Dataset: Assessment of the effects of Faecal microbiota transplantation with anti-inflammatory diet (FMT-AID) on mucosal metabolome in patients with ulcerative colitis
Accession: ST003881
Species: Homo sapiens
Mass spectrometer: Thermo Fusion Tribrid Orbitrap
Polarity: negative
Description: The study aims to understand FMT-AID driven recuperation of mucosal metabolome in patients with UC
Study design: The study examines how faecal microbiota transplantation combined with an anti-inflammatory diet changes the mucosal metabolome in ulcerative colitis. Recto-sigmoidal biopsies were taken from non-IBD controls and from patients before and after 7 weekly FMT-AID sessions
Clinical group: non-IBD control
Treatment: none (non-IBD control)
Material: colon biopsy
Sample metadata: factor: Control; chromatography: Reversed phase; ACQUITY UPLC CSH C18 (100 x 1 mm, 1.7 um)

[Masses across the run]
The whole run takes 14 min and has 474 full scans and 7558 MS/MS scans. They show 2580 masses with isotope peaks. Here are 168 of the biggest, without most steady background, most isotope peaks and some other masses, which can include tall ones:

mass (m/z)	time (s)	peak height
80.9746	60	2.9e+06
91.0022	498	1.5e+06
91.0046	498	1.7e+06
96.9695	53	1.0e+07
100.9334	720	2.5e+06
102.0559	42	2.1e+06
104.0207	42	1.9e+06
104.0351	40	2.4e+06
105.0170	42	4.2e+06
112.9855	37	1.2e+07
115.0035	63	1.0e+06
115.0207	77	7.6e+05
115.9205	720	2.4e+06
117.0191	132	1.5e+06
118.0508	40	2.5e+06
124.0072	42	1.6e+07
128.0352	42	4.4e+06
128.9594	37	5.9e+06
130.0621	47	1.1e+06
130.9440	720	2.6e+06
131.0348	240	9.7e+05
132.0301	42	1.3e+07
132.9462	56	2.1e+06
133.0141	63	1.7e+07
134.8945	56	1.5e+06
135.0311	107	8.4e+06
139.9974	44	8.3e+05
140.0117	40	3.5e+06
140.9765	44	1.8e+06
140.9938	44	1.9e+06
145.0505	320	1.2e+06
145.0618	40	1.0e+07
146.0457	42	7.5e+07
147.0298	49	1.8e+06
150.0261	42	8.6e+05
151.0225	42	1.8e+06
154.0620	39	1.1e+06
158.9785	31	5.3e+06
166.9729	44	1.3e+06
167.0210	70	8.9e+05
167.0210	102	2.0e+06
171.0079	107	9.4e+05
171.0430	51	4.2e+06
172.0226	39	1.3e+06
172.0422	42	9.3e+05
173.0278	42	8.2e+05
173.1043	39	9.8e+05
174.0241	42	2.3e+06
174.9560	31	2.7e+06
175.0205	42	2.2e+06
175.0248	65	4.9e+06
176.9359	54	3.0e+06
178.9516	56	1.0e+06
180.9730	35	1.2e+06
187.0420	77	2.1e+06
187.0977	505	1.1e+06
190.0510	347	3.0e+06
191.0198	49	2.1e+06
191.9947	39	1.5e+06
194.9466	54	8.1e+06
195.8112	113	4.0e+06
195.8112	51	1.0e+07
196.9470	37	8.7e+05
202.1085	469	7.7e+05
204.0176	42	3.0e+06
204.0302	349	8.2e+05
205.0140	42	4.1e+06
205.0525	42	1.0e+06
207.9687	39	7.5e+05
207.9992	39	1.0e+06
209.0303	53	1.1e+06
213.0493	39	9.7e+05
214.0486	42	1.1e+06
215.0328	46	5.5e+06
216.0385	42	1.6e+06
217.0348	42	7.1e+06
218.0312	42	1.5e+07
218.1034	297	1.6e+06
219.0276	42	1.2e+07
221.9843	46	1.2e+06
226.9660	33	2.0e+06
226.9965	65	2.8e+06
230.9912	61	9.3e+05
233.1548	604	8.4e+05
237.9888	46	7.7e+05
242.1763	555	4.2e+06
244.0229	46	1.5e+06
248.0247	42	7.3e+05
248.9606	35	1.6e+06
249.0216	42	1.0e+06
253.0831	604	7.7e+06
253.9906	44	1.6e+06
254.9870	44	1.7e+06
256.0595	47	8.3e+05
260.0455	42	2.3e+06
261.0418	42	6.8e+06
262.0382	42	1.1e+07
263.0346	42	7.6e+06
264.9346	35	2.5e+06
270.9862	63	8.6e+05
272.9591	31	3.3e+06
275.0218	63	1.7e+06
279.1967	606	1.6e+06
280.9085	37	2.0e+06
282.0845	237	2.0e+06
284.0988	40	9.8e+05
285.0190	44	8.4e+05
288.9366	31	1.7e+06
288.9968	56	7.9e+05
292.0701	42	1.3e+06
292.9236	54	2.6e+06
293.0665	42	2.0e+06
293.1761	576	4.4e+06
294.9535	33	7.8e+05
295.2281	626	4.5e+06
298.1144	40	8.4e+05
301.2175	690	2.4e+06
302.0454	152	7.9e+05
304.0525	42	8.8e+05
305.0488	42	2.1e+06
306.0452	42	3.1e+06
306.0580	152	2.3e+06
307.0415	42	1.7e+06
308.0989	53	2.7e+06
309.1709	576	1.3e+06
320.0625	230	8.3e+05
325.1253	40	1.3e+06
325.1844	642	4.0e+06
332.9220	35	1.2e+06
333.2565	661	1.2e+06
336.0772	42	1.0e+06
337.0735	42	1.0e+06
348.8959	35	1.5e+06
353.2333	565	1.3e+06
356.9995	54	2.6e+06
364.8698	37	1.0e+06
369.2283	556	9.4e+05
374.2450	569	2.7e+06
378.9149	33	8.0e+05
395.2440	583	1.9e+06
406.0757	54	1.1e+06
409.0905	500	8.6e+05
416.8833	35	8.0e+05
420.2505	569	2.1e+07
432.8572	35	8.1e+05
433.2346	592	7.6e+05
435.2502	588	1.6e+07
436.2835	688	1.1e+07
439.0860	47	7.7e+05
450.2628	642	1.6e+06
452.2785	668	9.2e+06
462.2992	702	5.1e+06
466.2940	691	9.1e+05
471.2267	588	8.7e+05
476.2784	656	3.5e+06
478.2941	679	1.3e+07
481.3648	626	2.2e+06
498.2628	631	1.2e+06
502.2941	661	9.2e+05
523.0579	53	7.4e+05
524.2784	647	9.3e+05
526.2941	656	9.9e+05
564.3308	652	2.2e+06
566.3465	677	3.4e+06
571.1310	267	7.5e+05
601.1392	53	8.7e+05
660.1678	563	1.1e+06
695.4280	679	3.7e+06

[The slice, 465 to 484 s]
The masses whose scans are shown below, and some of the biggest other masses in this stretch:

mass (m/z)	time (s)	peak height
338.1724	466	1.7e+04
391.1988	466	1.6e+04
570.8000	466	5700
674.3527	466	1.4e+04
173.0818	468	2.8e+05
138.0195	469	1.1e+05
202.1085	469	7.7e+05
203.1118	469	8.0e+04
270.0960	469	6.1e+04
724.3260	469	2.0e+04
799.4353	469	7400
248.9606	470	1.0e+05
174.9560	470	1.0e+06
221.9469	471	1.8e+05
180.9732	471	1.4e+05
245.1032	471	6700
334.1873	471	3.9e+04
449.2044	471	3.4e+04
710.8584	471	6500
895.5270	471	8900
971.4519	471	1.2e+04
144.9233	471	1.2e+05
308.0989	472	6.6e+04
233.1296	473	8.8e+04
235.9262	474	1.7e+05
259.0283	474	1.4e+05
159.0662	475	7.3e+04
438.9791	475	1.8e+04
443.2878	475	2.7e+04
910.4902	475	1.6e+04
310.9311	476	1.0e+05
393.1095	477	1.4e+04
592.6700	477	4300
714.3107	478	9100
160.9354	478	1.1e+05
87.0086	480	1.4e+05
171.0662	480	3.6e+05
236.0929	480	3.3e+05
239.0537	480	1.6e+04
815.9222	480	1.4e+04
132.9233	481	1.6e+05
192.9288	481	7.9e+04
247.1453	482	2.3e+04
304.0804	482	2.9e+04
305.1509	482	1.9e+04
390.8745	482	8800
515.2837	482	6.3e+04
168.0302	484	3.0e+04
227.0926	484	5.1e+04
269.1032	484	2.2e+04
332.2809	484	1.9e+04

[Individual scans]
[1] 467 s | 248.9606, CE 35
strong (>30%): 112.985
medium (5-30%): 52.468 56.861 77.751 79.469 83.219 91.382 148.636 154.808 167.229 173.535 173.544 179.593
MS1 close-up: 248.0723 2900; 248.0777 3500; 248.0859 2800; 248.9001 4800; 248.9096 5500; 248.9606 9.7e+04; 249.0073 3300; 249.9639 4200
Reads as inorganic or metal-containing ion. This scan alone may not settle the call.

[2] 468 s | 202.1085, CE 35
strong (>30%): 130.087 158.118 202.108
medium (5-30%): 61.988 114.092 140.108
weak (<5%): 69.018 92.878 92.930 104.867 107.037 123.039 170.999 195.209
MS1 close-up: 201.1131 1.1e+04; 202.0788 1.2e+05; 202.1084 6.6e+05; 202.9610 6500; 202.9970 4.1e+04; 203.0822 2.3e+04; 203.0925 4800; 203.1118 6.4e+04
Composition C9H16NO4-; not identified further.
Peak formulas, by exact mass: m/z 202.108 precursor; m/z 158.118 C8H16NO2- (CO2 lost); m/z 140.108 C8H14NO- (CH2O3 lost); m/z 130.087 C6H12NO2- (C3H4O2 lost); m/z 114.092 C6H12NO- (C3H4O3 lost)

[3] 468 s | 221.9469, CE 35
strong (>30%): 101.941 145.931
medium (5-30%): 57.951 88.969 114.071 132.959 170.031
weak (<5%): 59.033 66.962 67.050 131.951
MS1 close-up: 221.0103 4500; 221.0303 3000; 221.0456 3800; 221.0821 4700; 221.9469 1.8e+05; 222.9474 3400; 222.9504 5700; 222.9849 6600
Reads as inorganic or metal-containing ion.

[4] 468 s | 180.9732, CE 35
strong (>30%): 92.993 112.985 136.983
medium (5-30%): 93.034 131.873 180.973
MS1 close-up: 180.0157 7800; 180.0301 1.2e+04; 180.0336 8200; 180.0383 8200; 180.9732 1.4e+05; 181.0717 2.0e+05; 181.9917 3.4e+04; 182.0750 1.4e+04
[M-H+HCOONa]- of C2HF3O2, probably Trifluoroacetic acid, O=C(O)C(F)(F)F. This ion alone may not settle the call. The spectrum may be mixed.
Peak formulas, by exact mass: m/z 180.973 precursor; m/z 136.983 C2HF3NaO2- (CO2 lost); m/z 112.985 C2F3O2- (CHNaO2 lost)

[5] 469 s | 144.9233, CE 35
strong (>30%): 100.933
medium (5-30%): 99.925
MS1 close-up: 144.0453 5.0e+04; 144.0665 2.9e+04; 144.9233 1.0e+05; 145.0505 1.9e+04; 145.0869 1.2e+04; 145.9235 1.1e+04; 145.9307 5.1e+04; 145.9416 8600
Reads as inorganic or metal-containing ion.

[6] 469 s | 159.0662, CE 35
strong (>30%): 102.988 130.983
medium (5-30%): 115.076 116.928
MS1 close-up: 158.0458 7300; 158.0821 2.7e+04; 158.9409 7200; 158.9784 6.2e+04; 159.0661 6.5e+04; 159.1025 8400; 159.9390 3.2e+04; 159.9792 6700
Tentative composition C7H11O4-. Much of the strong signal is not assigned to this ion. The spectrum may be mixed.

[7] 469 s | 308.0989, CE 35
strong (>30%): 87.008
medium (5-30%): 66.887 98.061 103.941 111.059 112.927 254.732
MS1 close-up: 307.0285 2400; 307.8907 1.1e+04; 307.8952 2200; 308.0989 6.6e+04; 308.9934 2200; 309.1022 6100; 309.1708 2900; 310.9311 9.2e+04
Tentatively N-acetylneuraminate, CC(=O)NC1C(O)CC(O)(C(=O)O)OC1C(O)C(O)CO (C11H19NO9, [M-H]-).
Peak formulas, by exact mass: m/z 98.061 C5H8NO-; m/z 87.008 C3H3O3-
Candidates for C11H19NO9 [M-H]-, with the chance of each: N-acetylneuraminate, CC(=O)NC1C(O)CC(O)(C(=O)O)OC1C(O)C(O)CO 53%; Aceneuramic acid, CC(=O)NC(C(O)CC(=O)C(=O)O)C(O)C(O)C(O)CO 8%; CC(=O)NC(C(O)C(O)CO)C1OC(O)(C(=O)O)CC1O 8%; none of these 31%

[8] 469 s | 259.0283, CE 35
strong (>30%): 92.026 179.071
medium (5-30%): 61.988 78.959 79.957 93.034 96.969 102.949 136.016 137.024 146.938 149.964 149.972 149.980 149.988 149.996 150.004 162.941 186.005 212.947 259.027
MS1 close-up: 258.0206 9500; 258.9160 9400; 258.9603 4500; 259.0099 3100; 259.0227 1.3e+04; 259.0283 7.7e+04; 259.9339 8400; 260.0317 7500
[M-H]- of C10H12O6S; a weak lead is propyl 4-hydroxybenzoate sulfate, CCCOC(=O)c1ccc(OS(=O)(=O)O)cc1 or something close to it.
Peak formulas, by exact mass: m/z 259.027 precursor; m/z 179.071 C10H11O3- (SO3 lost); m/z 137.024 C7H5O3- (C3H6O3S lost); m/z 136.016 C7H4O3-•; m/z 93.034 C6H5O- (C4H6O5S lost); m/z 92.026 C6H4O-•
Candidates for C10H12O6S [M-H]-, with the chance of each: propyl 4-hydroxybenzoate sulfate, CCCOC(=O)c1ccc(OS(=O)(=O)O)cc1 35%; CC(C)OC(=O)c1ccc(OS(=O)(=O)O)cc1 (in silico) 3%; none of these 62%

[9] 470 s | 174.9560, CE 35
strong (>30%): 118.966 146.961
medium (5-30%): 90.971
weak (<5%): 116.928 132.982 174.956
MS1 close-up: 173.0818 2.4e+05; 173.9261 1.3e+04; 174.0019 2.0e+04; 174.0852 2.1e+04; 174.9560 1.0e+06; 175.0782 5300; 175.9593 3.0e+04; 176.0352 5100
Reads as calcium adduct ion (CaC3H3O6-).

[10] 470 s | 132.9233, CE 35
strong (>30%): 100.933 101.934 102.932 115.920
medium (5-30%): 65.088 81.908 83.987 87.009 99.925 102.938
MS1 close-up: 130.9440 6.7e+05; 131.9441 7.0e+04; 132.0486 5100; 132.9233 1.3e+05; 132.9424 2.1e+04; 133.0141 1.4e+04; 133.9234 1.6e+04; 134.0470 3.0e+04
Reads as inorganic or metal-containing ion.

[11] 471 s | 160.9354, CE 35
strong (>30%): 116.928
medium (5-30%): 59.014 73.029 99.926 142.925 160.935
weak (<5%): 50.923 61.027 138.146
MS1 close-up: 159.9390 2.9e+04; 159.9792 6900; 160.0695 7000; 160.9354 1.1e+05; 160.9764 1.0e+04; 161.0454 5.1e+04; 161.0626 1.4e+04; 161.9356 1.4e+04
Reads as inorganic or metal-containing ion.

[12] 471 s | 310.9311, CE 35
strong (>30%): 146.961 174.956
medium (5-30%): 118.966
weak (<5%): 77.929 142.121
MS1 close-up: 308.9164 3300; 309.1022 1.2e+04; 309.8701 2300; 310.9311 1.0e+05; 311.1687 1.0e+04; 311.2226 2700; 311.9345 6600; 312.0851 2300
Reads as inorganic or metal-containing ion.

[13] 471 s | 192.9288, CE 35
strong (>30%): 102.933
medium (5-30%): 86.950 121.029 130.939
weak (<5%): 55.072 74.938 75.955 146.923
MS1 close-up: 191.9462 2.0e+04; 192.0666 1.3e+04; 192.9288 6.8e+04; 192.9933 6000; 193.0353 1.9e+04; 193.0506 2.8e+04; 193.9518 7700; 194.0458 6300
Reads as inorganic or metal-containing ion.

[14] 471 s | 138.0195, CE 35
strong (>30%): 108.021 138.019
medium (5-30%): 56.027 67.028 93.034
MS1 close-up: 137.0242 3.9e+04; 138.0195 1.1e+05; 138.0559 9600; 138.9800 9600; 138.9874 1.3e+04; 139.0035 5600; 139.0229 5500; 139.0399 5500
Tentative composition C6H4NO3-.

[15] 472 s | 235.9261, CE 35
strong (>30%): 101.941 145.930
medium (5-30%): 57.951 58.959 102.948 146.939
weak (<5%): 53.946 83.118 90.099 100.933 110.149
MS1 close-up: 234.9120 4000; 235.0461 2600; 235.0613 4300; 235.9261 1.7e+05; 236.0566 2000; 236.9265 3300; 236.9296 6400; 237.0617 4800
Reads as inorganic or metal-containing ion.

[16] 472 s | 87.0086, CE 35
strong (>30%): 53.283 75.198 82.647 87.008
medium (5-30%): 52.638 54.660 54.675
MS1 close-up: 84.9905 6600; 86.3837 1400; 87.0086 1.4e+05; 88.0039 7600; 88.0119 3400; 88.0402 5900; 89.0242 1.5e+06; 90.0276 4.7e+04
Tentative composition C3H3O3-. This scan alone may not settle the call. Much of the strong signal is not assigned to this ion.

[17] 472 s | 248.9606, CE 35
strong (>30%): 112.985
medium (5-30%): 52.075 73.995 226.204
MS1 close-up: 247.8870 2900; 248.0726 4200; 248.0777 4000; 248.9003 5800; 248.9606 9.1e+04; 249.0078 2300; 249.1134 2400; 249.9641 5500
Reads as inorganic or metal-containing ion. This scan alone may not settle the call.

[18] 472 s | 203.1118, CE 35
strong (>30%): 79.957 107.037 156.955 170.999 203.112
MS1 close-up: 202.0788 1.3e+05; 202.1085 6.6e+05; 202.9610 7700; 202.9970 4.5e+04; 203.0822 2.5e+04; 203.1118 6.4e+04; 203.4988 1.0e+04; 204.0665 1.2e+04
Tentative composition C9H16NO4-. What was isolated is the M+1 isotope of that ion. The spectrum may be mixed.

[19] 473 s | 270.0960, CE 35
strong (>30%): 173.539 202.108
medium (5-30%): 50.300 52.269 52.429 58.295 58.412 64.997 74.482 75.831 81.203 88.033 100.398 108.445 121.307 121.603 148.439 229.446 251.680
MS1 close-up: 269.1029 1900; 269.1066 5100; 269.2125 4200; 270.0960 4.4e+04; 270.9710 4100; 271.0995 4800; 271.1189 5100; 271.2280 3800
Composition C10H17NNaO6-; not identified further. This ion alone may not settle the call. Much of the strong signal is not assigned to this ion.

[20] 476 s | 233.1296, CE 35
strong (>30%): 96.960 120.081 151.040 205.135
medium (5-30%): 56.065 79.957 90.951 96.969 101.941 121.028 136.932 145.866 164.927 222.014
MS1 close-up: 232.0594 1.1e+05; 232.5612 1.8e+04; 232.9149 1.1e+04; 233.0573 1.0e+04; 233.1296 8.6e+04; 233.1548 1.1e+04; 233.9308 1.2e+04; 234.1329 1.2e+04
Mass differences fit CO to 205.135. The spectrum may be mixed.

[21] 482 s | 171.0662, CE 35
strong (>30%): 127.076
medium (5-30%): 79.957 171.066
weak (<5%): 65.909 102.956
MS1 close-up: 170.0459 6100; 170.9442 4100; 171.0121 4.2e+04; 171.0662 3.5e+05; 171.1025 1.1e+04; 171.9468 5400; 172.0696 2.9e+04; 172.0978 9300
C8H11O4-; most likely C8H12O4 as [M-H]-. No structure assigned.
Peak formulas, by exact mass: m/z 171.066 precursor; m/z 127.076 C7H11O2- (CO2 lost)

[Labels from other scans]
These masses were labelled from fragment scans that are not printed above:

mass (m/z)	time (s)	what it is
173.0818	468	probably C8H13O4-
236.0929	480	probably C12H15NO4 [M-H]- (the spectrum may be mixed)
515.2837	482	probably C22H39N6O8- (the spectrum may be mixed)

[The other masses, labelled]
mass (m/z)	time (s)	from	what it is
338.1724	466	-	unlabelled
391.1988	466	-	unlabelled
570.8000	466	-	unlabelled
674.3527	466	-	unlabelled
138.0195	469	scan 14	tentatively C6H4NO3-
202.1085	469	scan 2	C9H16NO4-
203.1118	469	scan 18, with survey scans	probably an isotope peak of 202.1085
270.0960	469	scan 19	probably C10H17NNaO6- (the spectrum may be mixed)
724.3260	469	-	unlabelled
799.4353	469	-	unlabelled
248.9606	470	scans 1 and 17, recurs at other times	probably an inorganic or metal-containing ion (perhaps background, or a peak's tail)
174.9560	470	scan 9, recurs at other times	probably a calcium adduct ion (perhaps background, or a peak's tail)
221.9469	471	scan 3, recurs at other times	probably an inorganic or metal-containing ion (perhaps background, or a peak's tail)
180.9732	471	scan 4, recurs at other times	likely Trifluoroacetic acid, C2HF3O2 [M-H+HCOONa]- (the spectrum may be mixed), usually a lab contaminant (perhaps background, or a peak's tail)
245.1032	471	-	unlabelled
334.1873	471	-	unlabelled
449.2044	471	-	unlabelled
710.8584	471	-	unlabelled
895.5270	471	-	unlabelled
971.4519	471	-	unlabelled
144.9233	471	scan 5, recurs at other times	probably an inorganic or metal-containing ion (perhaps background, or a peak's tail)
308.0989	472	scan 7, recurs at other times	tentatively N-acetylneuraminate, C11H19NO9 [M-H]- (perhaps background, or a peak's tail)
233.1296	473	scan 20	unlabelled
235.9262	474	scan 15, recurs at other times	probably an inorganic or metal-containing ion (perhaps background, or a peak's tail)
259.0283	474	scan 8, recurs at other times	tentatively propyl 4-hydroxybenzoate sulfate or an isomer, C10H12O6S [M-H]- (perhaps background, or a peak's tail)
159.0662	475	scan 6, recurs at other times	tentatively C7H11O4- (the spectrum may be mixed) (perhaps background, or a peak's tail)
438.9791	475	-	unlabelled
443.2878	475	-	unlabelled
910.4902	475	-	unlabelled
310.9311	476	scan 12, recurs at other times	probably an inorganic or metal-containing ion (perhaps background, or a peak's tail)
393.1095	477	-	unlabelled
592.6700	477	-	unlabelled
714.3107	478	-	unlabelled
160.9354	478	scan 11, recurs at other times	probably an inorganic or metal-containing ion (perhaps background, or a peak's tail)
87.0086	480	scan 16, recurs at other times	tentatively C3H3O3- (the spectrum may be mixed) (perhaps background, or a peak's tail)
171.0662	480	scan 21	probably C8H12O4 [M-H]-
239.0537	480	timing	probably [M-H+HCOONa]- of the molecule that gives 171.0662 (C8H12O4)
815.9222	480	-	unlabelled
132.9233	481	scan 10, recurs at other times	probably an inorganic or metal-containing ion (perhaps background, or a peak's tail)
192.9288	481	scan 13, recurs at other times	probably an inorganic or metal-containing ion (perhaps background, or a peak's tail)
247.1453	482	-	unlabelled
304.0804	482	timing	probably [M-H+HCOONa]- of the molecule that gives 236.0929 (C12H15NO4)
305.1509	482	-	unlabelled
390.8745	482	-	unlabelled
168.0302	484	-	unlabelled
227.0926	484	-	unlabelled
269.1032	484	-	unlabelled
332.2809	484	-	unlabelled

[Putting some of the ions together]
- At 480 s, 2 masses probably come from one molecule, C8H12O4: 171.0662 [M-H]- and 239.0537 [M-H+HCOONa]-.
- At 480 s, 2 masses probably come from one molecule, C12H15NO4: 236.0929 [M-H]- and 304.0804 [M-H+HCOONa]-.